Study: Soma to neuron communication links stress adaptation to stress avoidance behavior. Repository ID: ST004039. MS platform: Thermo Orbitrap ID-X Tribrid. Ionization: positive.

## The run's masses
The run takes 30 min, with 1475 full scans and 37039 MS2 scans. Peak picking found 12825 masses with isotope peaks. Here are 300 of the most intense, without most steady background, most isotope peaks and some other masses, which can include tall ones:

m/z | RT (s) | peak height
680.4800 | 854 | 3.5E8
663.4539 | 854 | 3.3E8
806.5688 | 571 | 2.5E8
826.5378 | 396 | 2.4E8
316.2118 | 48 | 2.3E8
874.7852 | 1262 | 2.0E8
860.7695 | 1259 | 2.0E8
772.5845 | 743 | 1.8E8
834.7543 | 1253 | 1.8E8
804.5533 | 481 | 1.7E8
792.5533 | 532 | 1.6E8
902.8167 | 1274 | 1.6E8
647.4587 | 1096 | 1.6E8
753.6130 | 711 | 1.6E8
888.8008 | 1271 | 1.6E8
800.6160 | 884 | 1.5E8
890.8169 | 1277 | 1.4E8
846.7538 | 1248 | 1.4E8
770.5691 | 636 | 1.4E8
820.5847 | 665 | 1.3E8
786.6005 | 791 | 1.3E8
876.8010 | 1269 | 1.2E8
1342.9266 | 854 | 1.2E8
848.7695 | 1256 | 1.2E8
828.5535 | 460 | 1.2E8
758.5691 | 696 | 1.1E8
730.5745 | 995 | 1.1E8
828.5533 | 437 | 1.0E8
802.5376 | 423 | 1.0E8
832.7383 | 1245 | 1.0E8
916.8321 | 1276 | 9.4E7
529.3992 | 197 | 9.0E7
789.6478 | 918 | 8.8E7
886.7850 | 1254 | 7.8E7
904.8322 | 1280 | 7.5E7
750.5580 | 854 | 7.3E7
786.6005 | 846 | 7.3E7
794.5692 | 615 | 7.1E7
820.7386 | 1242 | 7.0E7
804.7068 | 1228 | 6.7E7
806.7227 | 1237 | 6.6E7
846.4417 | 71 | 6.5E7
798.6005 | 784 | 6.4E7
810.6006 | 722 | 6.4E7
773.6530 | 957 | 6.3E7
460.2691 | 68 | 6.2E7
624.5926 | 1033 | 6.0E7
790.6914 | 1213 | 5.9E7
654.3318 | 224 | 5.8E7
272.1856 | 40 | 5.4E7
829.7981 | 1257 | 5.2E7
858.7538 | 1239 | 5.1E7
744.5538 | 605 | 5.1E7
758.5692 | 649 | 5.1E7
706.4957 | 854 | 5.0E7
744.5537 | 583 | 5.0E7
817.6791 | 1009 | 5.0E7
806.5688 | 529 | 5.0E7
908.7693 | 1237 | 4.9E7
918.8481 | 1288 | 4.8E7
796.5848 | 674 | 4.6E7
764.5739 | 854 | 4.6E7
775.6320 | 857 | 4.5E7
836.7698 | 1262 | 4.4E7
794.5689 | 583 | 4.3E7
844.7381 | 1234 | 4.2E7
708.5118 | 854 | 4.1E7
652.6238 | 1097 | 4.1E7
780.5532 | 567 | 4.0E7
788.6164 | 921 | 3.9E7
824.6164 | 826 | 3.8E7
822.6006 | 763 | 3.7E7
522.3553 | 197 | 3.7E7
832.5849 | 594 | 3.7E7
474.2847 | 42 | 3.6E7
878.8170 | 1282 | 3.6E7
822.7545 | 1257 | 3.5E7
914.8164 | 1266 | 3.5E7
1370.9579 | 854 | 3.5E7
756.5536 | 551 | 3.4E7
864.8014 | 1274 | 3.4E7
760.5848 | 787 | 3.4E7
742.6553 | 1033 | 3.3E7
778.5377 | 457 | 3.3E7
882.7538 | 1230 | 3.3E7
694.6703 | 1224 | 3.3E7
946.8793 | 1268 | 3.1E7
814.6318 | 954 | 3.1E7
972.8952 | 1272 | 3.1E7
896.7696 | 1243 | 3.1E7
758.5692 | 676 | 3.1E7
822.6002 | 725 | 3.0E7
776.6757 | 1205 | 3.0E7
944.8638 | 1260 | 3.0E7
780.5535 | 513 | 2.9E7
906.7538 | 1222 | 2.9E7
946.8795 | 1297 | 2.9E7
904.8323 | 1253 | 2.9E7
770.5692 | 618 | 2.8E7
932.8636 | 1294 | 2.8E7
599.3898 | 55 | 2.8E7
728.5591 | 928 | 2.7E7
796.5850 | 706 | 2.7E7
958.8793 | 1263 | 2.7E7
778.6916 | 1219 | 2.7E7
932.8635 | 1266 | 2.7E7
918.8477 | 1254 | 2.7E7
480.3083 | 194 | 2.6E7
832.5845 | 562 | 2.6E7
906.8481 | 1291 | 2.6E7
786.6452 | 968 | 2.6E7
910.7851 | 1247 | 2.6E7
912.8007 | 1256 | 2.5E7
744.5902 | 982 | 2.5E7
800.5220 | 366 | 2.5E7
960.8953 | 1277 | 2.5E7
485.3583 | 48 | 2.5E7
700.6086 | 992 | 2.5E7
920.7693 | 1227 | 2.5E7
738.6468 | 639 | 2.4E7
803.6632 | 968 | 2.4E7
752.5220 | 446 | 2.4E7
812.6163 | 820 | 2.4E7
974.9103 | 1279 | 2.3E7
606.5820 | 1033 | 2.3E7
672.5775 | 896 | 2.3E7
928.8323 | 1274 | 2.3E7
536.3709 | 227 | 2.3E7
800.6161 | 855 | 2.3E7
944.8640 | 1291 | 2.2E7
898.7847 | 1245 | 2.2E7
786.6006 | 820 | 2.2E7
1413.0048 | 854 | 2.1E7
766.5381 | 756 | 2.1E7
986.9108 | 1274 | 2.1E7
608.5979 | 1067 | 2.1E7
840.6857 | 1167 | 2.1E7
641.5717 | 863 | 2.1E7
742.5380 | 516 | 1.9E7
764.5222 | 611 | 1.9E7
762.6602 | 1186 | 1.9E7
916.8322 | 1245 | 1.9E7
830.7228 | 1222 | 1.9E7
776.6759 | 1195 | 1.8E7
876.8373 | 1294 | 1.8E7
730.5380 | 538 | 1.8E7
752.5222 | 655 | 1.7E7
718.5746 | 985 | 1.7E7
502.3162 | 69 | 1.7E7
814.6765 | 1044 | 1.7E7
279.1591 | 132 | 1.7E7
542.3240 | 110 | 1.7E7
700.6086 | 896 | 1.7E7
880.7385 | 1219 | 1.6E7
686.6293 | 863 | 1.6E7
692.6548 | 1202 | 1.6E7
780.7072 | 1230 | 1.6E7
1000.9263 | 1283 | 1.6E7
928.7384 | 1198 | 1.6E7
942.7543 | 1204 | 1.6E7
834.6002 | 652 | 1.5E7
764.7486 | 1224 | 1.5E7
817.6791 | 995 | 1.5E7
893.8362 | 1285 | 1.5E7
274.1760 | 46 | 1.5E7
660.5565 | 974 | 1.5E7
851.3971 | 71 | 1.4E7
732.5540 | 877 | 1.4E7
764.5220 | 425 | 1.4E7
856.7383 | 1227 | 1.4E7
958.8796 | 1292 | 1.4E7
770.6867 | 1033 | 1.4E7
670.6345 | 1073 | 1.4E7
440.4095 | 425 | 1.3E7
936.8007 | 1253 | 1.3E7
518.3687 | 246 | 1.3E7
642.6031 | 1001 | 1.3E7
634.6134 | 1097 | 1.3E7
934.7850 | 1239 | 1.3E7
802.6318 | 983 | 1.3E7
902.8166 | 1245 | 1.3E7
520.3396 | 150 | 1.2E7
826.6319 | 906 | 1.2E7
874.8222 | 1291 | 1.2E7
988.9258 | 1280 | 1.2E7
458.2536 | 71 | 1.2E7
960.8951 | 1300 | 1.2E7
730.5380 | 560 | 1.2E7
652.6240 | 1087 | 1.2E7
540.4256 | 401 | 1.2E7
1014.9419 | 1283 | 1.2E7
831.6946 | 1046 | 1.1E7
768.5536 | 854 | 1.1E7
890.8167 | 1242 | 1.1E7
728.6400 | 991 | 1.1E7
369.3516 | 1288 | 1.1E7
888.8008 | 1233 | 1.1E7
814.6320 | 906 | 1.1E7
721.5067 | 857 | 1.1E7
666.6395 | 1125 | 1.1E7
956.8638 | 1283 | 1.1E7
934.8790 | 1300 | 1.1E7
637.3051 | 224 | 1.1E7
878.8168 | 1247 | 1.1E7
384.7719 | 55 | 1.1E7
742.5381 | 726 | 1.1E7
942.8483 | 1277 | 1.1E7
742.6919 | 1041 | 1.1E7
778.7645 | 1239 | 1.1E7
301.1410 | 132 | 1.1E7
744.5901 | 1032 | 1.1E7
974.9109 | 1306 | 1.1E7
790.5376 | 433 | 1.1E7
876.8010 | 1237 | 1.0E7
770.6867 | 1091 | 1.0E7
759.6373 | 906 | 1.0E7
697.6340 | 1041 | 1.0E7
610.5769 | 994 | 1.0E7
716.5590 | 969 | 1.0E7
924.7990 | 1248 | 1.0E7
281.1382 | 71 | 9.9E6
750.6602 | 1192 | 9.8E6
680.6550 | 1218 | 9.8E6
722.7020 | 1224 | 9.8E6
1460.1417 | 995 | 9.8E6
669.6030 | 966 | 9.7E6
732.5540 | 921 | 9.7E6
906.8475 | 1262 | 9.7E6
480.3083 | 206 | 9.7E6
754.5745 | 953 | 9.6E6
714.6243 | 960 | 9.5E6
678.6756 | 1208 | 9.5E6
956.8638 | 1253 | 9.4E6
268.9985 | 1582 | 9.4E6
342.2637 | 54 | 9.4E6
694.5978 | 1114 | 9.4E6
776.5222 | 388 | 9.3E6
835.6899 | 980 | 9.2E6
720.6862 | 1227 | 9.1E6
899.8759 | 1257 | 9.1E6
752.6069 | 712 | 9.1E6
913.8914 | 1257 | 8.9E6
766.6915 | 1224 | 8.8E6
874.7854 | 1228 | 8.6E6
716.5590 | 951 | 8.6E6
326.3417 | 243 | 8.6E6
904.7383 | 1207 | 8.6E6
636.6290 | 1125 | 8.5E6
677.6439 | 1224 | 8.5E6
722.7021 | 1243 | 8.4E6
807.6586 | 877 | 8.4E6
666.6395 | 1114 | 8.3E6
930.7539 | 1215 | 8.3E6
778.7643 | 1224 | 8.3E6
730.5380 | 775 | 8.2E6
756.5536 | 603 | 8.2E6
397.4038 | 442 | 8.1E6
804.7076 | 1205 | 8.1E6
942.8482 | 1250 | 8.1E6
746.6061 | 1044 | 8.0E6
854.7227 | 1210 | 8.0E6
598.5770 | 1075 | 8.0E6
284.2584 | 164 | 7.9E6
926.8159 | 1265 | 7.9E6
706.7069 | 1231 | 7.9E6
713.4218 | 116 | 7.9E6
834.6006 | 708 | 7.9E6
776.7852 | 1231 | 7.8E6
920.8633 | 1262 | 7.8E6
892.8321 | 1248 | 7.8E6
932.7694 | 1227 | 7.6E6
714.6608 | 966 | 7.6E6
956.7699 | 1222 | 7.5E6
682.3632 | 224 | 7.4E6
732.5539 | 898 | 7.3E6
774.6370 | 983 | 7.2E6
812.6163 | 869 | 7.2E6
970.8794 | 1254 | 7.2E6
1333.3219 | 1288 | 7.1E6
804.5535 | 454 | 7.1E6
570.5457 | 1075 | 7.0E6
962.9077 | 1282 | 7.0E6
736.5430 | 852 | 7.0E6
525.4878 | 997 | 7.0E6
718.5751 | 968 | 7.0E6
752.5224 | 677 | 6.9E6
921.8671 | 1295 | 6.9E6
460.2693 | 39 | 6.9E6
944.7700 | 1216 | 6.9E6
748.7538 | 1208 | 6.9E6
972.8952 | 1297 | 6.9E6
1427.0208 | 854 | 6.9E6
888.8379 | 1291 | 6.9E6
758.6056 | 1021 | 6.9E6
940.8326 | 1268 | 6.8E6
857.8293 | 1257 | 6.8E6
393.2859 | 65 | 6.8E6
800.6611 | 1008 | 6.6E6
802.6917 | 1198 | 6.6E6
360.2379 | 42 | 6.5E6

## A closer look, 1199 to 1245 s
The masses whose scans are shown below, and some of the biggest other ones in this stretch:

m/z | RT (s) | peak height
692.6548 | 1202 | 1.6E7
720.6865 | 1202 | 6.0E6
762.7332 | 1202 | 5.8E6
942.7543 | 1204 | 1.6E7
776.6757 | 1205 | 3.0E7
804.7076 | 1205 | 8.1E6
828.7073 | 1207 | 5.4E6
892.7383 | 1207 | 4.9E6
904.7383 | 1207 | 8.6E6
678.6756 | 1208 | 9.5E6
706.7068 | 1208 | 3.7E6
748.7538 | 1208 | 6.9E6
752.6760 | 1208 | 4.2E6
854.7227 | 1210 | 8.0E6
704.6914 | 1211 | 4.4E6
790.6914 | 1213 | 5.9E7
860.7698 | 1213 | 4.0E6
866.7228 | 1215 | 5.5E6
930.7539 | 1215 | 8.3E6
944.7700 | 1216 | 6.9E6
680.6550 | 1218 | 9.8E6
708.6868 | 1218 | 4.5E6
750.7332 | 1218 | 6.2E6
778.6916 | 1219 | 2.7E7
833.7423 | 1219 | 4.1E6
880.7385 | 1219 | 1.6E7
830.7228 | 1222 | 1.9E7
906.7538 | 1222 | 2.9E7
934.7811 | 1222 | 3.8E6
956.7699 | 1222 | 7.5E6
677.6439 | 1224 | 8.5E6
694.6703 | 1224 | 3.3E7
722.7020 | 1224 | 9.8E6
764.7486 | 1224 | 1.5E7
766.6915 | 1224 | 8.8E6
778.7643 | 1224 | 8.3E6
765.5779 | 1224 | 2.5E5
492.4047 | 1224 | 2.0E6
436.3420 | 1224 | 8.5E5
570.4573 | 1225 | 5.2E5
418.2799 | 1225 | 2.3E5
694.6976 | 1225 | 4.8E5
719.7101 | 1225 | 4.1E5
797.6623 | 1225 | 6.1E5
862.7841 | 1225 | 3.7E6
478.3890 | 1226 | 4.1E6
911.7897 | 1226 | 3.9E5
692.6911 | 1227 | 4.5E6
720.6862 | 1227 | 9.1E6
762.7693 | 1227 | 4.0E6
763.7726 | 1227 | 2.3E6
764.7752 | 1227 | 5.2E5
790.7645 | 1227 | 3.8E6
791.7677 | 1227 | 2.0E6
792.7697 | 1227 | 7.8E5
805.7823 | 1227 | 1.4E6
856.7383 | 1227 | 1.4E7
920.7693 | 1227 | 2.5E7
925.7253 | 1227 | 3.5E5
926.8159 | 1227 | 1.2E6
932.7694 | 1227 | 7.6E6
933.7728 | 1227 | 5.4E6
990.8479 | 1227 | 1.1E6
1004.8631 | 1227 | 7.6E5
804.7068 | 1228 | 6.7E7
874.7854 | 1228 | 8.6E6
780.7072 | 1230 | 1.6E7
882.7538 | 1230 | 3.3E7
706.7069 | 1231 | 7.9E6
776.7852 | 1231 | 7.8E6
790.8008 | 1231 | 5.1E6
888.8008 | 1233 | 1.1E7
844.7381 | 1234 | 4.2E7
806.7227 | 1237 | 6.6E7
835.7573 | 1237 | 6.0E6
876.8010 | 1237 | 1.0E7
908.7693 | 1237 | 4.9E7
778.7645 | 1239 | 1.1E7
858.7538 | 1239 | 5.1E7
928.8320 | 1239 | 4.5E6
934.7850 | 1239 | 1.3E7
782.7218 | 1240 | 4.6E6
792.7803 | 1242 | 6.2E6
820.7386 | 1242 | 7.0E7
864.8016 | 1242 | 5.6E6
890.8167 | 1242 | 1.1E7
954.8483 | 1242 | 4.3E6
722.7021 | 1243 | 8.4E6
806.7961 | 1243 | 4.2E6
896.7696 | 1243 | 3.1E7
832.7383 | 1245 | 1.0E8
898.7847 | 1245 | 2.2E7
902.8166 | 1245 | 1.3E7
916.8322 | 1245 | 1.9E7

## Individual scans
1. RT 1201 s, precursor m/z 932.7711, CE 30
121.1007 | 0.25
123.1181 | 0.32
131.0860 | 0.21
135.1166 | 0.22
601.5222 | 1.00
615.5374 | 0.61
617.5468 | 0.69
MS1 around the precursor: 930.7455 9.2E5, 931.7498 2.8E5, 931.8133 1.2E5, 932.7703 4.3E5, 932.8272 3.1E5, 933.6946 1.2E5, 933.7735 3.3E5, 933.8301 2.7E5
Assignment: Ion formula probably C60H102NO6+.
Annotated peaks: 615.5374 = C43H69NO+•; 601.5222 = C42H67NO+•; 135.1166 = C10H15+; 131.0860 = C10H11+; 121.1007 = C9H13+

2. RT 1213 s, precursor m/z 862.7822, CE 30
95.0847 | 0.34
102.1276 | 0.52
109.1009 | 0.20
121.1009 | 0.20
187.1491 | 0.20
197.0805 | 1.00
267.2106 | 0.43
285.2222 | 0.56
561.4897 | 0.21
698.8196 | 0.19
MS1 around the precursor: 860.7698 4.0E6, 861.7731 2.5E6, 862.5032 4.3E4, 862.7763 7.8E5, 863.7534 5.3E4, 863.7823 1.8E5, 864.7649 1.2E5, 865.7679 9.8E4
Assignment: Small ions: 121.1009 C9H13+, 109.1009 C8H13+, 102.1276 C6H16N+.

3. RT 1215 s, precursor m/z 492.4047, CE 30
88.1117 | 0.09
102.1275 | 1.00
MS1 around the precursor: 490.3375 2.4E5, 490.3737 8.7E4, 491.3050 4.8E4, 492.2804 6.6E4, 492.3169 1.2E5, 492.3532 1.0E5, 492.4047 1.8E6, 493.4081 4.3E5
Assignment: Ion formula probably C30H54NO4+.
Annotated peaks: 102.1275 = C6H16N+; 88.1117 = C5H14N+

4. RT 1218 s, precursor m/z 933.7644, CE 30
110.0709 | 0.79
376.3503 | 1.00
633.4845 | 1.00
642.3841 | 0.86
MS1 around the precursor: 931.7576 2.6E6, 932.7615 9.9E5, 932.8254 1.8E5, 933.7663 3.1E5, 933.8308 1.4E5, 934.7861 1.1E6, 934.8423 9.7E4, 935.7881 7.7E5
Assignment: Ion formula probably C59H101N2O6+. Another ion of the same compound would help confirm this. Much of the strong signal is not assigned to this ion.

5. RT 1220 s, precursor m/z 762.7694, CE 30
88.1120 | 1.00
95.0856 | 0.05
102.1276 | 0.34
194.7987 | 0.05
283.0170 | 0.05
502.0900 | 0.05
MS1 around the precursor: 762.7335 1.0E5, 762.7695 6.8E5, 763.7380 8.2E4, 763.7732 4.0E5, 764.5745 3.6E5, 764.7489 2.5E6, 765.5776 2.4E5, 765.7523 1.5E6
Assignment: Ion formula probably C50H100NO3+. This scan alone may not settle the call.
Annotated peaks: 102.1276 = C6H16N+; 95.0856 = C7H11+; 88.1120 = C5H14N+

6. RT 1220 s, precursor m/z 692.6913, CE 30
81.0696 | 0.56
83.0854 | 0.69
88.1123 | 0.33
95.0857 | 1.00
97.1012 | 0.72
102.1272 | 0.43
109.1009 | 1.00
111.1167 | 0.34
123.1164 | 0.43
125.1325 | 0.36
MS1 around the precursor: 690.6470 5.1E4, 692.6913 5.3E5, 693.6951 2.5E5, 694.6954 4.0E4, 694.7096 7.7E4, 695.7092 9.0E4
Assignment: Ion formula probably C45H90NO3+.
Annotated peaks: 125.1325 = C9H17+; 123.1164 = C9H15+; 111.1167 = C8H15+; 109.1009 = C8H13+; 97.1012 = C7H13+; 95.0857 = C7H11+; 83.0854 = C6H11+; 81.0696 = C6H9+

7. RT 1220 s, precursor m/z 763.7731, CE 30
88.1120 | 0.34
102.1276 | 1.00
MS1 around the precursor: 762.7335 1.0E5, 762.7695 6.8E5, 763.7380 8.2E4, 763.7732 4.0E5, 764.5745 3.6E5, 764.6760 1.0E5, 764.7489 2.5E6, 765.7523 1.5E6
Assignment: Ion formula probably C50H100NO3+. What was isolated is the M+1 isotope of that ion.

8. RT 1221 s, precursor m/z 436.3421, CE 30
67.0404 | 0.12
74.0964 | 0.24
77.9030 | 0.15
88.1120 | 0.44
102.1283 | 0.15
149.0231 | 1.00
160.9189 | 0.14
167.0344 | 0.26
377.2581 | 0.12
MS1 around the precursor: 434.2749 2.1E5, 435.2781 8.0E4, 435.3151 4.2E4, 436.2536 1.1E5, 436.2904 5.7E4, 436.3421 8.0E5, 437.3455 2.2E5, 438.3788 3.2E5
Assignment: The ion is C26H46NO4+.
Annotated peaks: 167.0344 = C8H7O4+; 149.0231 = C8H5O3+; 102.1283 = C6H16N+; 88.1120 = C5H14N+; 74.0964 = C4H12N+
Structure candidates for C26H42O4 [M+NH4]+, most likely first: 10% Dinonyl phthalate, CCCCCCCCCOC(=O)c1ccccc1C(=O)OCCCCCCCCC; 4% Octyl decyl phthalate, CCCCCCCCCCOC(=O)c1ccccc1C(=O)OCCCCCCCC; 86% other

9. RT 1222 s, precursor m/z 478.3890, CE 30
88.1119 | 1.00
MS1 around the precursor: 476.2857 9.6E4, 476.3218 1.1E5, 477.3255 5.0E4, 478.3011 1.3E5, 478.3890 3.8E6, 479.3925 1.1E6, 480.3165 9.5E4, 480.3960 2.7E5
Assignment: The ion is C29H52NO4+. Likely class: Steroids and steroid derivatives.
Annotated peaks: 88.1119 = C5H14N+

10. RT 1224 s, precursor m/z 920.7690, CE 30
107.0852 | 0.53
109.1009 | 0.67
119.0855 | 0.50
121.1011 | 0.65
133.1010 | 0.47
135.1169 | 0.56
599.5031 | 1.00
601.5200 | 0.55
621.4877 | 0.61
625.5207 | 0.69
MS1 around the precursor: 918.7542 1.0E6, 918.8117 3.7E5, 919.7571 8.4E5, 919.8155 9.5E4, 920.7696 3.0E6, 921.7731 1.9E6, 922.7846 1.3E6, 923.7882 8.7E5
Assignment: The ion is C59H102NO6+. Likely class: Glycerolipids.
Annotated peaks: 621.4877 = C41H65O4+; 601.5200 = C42H67NO+•; 599.5031 = C39H67O4+; 135.1169 = C10H15+; 133.1010 = C10H13+; 121.1011 = C9H13+; 119.0855 = C9H11+; 109.1009 = C8H13+; 107.0852 = C8H11+

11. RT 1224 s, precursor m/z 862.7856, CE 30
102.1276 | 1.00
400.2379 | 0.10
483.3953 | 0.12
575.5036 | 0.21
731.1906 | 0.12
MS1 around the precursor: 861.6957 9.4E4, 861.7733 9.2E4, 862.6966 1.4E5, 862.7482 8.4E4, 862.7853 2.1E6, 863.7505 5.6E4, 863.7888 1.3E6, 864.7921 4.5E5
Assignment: The ion is C54H104NO6+.
Annotated peaks: 575.5036 = C37H67O4+

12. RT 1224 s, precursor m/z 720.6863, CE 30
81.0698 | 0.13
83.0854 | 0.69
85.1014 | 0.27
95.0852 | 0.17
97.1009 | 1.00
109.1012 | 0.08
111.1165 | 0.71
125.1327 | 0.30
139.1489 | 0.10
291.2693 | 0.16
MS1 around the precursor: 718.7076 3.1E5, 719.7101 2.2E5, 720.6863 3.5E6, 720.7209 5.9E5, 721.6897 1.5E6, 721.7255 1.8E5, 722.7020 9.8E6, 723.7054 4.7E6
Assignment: The ion is C46H90NO4+.
Annotated peaks: 125.1327 = C9H17+; 111.1165 = C8H15+; 109.1012 = C8H13+; 97.1009 = C7H13+; 95.0852 = C7H11+; 85.1014 = C6H13+; 83.0854 = C6H11+; 81.0698 = C6H9+

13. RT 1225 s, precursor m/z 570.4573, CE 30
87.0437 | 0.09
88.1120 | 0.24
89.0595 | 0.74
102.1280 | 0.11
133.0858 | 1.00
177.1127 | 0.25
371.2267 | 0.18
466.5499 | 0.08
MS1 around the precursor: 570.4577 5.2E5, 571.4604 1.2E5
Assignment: The ion is C29H64NO9+.
Annotated peaks: 371.2267 = C16H35O9+; 177.1127 = C8H17O4+; 133.0858 = C6H13O3+; 89.0595 = C4H9O2+; 87.0437 = C4H7O2+

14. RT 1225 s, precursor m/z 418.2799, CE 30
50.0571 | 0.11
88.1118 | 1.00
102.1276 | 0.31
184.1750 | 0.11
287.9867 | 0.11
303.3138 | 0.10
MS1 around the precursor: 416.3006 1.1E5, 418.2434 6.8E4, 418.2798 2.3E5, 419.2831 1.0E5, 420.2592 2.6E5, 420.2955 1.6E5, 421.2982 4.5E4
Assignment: Ion formula probably C21H40NO7+. This scan alone may not settle the call.
Annotated peaks: 102.1276 = C6H16N+; 88.1118 = C5H14N+

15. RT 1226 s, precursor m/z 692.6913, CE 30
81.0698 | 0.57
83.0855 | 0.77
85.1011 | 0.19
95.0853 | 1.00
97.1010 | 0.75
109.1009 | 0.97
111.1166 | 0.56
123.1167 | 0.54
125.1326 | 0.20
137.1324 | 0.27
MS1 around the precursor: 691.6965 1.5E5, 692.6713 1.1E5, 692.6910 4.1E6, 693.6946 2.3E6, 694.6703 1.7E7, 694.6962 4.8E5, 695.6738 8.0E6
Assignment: Ion formula probably C45H90NO3+.
Annotated peaks: 137.1324 = C10H17+; 125.1326 = C9H17+; 123.1167 = C9H15+; 111.1166 = C8H15+; 109.1009 = C8H13+; 97.1010 = C7H13+; 95.0853 = C7H11+; 85.1011 = C6H13+; 83.0855 = C6H11+; 81.0698 = C6H9+

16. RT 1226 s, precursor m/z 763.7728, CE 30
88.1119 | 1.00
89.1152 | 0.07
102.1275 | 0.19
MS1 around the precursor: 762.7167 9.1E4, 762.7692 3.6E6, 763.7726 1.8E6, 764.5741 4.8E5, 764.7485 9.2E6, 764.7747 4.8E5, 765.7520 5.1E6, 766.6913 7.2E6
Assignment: Ion formula probably C50H100NO3+. What was isolated is the M+1 isotope of that ion.

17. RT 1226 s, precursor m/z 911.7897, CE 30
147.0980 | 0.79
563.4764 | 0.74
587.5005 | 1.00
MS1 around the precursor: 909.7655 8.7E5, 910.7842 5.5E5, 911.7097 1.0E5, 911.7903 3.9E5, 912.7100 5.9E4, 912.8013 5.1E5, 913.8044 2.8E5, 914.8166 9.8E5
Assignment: Ion formula probably C58H104NO6+. What was isolated is the M+1 isotope of that ion.

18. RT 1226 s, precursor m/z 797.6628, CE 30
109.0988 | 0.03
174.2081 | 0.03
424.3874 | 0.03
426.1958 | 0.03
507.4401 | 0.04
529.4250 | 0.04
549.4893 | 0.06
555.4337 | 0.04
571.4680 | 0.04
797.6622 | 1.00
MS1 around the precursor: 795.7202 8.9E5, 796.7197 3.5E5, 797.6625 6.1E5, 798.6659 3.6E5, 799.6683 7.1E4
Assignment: Ion formula probably C49H90NaO6+.

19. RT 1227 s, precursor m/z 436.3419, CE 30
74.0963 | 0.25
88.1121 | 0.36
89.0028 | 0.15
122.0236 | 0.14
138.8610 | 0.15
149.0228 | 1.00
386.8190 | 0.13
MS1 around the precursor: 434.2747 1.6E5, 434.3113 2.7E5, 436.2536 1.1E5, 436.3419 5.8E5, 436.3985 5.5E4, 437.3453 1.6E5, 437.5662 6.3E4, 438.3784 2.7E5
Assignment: Ion formula probably C26H46NO4+.
Annotated peaks: 149.0228 = C8H5O3+; 122.0236 = C6H4NO2+; 88.1121 = C5H14N+; 74.0963 = C4H12N+

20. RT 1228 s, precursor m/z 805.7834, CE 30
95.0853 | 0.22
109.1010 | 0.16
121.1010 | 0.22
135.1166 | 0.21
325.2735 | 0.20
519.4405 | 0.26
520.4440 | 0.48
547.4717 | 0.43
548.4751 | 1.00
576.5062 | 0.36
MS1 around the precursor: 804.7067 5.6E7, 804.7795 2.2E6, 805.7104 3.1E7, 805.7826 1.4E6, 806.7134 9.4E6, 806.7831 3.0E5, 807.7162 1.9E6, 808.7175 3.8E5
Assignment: Small ions: 135.1166 C10H15+, 121.1010 C9H13+, 109.1010 C8H13+, 95.0853 C7H11+. The spectrum may be mixed.

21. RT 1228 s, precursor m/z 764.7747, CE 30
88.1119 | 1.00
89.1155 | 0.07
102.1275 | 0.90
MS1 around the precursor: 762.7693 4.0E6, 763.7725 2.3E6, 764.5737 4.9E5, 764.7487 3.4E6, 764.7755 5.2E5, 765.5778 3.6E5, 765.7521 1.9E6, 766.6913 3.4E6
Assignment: Small ions: 102.1275 C6H16N+, 88.1119 C5H14N+. The spectrum may be mixed.

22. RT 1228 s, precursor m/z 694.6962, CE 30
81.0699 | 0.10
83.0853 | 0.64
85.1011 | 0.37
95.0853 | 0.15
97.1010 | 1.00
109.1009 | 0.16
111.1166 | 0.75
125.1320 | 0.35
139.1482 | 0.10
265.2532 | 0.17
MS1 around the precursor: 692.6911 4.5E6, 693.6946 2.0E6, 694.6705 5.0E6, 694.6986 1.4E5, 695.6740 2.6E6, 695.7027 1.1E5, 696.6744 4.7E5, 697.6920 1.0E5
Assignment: Ion formula probably C45H90NO3+. What was isolated is the M+2 isotope of that ion. The spectrum may be mixed.

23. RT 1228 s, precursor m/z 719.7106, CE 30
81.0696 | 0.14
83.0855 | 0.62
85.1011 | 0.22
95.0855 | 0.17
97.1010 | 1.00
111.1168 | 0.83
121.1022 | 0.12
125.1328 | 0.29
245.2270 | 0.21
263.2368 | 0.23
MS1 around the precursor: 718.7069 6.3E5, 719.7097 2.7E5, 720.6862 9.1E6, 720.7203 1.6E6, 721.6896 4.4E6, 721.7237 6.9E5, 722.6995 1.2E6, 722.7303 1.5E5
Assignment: Small ions: 111.1168 C8H15+, 97.1010 C7H13+, 95.0855 C7H11+, 85.1011 C6H13+, 83.0855 C6H11+, 81.0696 C6H9+.

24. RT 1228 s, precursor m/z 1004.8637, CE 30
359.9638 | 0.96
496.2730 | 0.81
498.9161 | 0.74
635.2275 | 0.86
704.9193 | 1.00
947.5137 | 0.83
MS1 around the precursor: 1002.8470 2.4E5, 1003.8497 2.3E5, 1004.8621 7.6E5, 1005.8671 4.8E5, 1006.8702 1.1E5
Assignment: Ion formula probably C65H114NO6+. This scan alone may not settle the call. Much of the strong signal is not assigned to this ion.

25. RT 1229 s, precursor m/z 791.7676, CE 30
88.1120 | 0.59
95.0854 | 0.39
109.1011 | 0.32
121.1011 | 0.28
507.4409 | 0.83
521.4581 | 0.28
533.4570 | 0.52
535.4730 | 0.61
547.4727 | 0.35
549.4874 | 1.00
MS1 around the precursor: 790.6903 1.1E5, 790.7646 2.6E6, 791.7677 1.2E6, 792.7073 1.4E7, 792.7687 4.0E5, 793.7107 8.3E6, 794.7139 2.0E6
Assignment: Small ions: 121.1011 C9H13+, 109.1011 C8H13+, 95.0854 C7H11+, 88.1120 C5H14N+.

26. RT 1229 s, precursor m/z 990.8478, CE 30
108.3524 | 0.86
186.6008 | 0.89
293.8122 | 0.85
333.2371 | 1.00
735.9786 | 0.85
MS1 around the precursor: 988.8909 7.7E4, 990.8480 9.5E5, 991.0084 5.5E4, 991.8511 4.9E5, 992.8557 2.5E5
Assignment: Ion formula probably C64H112NO6+. This scan alone may not settle the call. Much of the strong signal is not assigned to this ion.

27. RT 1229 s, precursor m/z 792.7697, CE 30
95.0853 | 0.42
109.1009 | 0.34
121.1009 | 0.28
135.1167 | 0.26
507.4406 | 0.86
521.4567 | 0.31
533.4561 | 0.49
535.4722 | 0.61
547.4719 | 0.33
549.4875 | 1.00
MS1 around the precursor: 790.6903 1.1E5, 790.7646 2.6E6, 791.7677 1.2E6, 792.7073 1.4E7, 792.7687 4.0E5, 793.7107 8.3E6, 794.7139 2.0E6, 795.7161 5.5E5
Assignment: Small ions: 135.1167 C10H15+, 121.1009 C9H13+, 109.1009 C8H13+, 95.0853 C7H11+. The spectrum may be mixed.

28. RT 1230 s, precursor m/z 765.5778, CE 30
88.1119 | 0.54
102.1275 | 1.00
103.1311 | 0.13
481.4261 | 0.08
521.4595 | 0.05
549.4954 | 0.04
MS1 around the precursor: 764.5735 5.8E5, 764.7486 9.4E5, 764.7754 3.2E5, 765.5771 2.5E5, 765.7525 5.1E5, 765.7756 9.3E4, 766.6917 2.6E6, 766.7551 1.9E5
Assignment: Small ions: 102.1275 C6H16N+, 88.1119 C5H14N+. The spectrum may be mixed.

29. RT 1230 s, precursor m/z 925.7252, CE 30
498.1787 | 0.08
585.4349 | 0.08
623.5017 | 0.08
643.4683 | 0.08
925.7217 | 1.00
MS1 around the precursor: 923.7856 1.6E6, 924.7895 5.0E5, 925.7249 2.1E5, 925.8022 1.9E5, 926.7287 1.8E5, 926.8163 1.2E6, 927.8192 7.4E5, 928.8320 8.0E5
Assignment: Ion formula probably C59H98NaO6+.
Annotated peaks: 925.7217 = C59H98NaO6+ (precursor); 643.4683 = C41H64NaO4+

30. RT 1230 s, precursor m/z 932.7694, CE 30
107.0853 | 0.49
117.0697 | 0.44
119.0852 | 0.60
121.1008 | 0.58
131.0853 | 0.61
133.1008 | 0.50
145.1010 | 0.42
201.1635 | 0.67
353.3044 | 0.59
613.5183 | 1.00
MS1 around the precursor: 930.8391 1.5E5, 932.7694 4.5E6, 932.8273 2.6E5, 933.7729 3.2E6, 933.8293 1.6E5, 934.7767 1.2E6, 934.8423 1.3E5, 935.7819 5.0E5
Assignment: Ion formula probably C60H102NO6+.
Annotated peaks: 613.5183 = C40H69O4+; 353.3044 = C22H41O3+; 201.1635 = C15H21+; 145.1010 = C11H13+; 133.1008 = C10H13+; 131.0853 = C10H11+; 121.1008 = C9H13+; 119.0852 = C9H11+; 117.0697 = C9H9+; 107.0853 = C8H11+

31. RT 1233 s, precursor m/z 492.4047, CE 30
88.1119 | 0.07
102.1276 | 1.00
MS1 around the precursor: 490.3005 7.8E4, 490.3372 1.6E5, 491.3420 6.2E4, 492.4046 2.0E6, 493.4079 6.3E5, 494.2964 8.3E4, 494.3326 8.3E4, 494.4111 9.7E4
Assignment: Ion formula probably C30H54NO4+.
Annotated peaks: 102.1276 = C6H16N+; 88.1119 = C5H14N+

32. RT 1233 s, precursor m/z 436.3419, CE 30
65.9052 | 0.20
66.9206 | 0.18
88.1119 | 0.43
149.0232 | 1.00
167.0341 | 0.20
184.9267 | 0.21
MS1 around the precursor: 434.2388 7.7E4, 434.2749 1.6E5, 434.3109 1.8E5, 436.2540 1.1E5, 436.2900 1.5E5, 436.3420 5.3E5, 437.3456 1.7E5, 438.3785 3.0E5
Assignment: Ion formula probably C26H46NO4+.
Annotated peaks: 167.0341 = C8H7O4+; 149.0232 = C8H5O3+

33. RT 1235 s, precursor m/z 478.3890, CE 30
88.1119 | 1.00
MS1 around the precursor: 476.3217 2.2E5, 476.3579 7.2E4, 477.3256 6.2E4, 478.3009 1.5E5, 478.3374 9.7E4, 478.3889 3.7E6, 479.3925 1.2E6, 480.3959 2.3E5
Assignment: The ion is C29H52NO4+.
Annotated peaks: 88.1119 = C5H14N+

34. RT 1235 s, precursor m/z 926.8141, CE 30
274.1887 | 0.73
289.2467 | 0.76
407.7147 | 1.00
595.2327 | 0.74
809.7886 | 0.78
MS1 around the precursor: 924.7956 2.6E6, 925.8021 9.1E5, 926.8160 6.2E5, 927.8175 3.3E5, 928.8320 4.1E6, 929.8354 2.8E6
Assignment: Ion formula probably C59H108NO6+. This scan alone may not settle the call. Much of the strong signal is not assigned to this ion.

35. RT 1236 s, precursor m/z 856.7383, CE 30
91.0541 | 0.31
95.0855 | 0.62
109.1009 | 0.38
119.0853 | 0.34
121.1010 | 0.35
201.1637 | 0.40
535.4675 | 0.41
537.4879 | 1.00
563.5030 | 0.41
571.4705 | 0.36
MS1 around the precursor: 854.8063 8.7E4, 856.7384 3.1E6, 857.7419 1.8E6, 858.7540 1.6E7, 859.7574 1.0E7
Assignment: Lipid: TG 51:5 (C54H94O6, [M+NH4]+). Sum composition; the individual chains are not resolved.
Annotated peaks: 571.4705 = C37H63O4+; 563.5030 = C36H67O4+; 537.4879 = C34H65O4+; 201.1637 = C15H21+; 121.1010 = C9H13+; 119.0853 = C9H11+; 109.1009 = C8H13+; 95.0855 = C7H11+; 91.0541 = C7H7+

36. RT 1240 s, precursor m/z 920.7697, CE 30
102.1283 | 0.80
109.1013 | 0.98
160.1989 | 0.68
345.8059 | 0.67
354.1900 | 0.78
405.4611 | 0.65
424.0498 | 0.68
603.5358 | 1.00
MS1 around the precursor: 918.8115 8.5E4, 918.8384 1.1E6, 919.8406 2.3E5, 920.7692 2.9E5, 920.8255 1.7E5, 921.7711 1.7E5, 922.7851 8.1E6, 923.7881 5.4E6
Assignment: Ion formula probably C59H102NO6+.
Annotated peaks: 603.5358 = C42H69NO+•; 354.1900 = C18H28NO6+; 109.1013 = C8H13+; 102.1283 = C6H16N+

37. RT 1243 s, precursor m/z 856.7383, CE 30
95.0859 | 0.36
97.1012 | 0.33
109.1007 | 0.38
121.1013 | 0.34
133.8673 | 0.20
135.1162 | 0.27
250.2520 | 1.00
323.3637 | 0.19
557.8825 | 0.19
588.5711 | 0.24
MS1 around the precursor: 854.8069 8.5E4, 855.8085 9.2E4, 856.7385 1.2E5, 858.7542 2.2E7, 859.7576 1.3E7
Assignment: Ion formula probably C54H98NO6+.
Annotated peaks: 588.5711 = C39H74NO2+; 250.2520 = C17H32N+; 135.1162 = C10H15+; 121.1013 = C9H13+; 109.1007 = C8H13+; 97.1012 = C7H13+; 95.0859 = C7H11+

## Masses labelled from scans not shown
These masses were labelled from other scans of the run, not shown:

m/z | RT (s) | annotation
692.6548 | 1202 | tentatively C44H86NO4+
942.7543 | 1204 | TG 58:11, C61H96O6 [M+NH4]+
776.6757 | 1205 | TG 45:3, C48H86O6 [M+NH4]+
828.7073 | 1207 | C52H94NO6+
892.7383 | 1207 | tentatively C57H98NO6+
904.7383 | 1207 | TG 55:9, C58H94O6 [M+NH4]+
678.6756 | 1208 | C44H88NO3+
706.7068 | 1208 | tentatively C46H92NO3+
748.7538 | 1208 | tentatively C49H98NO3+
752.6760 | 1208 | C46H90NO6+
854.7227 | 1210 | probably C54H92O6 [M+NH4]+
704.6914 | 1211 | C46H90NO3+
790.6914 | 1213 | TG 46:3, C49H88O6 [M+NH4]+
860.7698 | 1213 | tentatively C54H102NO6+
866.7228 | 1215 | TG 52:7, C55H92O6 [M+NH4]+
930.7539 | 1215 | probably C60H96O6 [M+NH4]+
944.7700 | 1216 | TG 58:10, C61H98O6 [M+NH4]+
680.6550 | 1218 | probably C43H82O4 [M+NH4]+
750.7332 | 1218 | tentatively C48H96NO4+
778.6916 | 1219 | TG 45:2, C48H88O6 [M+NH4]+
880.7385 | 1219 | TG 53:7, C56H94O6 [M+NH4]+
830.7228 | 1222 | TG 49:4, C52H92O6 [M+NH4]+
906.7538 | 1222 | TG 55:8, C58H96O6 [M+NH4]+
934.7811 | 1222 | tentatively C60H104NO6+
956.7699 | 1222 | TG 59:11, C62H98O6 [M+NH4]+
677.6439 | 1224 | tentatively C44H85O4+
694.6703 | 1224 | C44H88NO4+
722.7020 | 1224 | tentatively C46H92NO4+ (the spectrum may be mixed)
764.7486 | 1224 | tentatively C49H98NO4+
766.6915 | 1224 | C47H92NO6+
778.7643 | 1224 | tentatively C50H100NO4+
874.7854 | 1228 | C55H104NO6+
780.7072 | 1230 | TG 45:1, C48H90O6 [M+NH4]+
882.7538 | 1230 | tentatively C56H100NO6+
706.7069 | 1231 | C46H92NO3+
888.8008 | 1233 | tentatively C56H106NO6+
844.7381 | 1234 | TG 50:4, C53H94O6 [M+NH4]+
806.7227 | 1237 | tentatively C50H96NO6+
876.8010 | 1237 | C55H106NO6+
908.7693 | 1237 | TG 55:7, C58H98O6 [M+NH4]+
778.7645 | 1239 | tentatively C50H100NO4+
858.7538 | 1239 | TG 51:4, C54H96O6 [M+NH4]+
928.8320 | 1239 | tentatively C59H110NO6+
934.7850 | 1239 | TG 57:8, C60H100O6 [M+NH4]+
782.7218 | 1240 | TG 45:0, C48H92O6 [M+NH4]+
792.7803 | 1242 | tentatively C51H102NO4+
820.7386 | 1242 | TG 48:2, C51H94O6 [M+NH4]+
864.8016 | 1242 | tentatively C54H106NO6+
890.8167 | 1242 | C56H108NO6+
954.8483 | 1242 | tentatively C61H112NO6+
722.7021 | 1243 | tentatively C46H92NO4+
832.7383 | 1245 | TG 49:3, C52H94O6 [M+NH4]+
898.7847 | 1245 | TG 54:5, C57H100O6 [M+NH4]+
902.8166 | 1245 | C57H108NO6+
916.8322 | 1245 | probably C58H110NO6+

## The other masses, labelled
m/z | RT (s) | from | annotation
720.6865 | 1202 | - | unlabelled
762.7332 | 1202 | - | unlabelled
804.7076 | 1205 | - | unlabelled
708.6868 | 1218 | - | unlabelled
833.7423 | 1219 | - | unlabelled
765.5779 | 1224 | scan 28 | unlabelled
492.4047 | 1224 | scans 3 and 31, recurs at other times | tentatively C30H54NO4+ (perhaps background, or a peak's tail)
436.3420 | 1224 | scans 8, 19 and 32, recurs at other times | C26H46NO4+ (perhaps background, or a peak's tail)
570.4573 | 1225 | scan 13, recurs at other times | C29H64NO9+ (perhaps background, or a peak's tail)
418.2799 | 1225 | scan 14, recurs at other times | tentatively C21H40NO7+ (perhaps background, or a peak's tail)
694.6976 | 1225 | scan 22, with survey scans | probably an isotope peak of 692.6911
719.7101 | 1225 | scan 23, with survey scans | probably an isotope peak of 718.7070
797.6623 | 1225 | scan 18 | tentatively C49H90NaO6+
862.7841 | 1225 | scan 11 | C54H104NO6+
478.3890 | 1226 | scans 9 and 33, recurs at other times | C29H52NO4+ (perhaps background, or a peak's tail)
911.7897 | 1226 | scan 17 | perhaps an isotope peak of C58H104NO6+
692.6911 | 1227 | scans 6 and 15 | tentatively C45H90NO3+
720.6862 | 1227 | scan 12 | C46H90NO4+
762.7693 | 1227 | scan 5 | tentatively C50H100NO3+
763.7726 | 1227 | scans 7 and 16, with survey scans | probably an isotope peak of 762.7693
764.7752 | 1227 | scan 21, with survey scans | probably an isotope peak of 762.7693
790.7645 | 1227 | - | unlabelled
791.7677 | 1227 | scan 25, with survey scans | probably an isotope peak of 790.7645
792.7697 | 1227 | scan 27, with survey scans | probably an isotope peak of 790.7645
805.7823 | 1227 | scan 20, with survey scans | probably an isotope peak of 804.7795
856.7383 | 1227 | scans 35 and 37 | TG 51:5, C54H94O6 [M+NH4]+
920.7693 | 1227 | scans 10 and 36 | C59H102NO6+
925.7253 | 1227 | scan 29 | tentatively C59H98NaO6+
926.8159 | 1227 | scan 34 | tentatively C59H108NO6+ (the spectrum may be mixed)
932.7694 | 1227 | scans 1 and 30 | tentatively C60H102NO6+
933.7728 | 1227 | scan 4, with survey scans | probably an isotope peak of 932.7694, and not the ion that its scan alone suggests
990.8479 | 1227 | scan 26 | tentatively C64H112NO6+ (the spectrum may be mixed)
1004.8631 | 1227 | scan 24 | tentatively C65H114NO6+ (the spectrum may be mixed)
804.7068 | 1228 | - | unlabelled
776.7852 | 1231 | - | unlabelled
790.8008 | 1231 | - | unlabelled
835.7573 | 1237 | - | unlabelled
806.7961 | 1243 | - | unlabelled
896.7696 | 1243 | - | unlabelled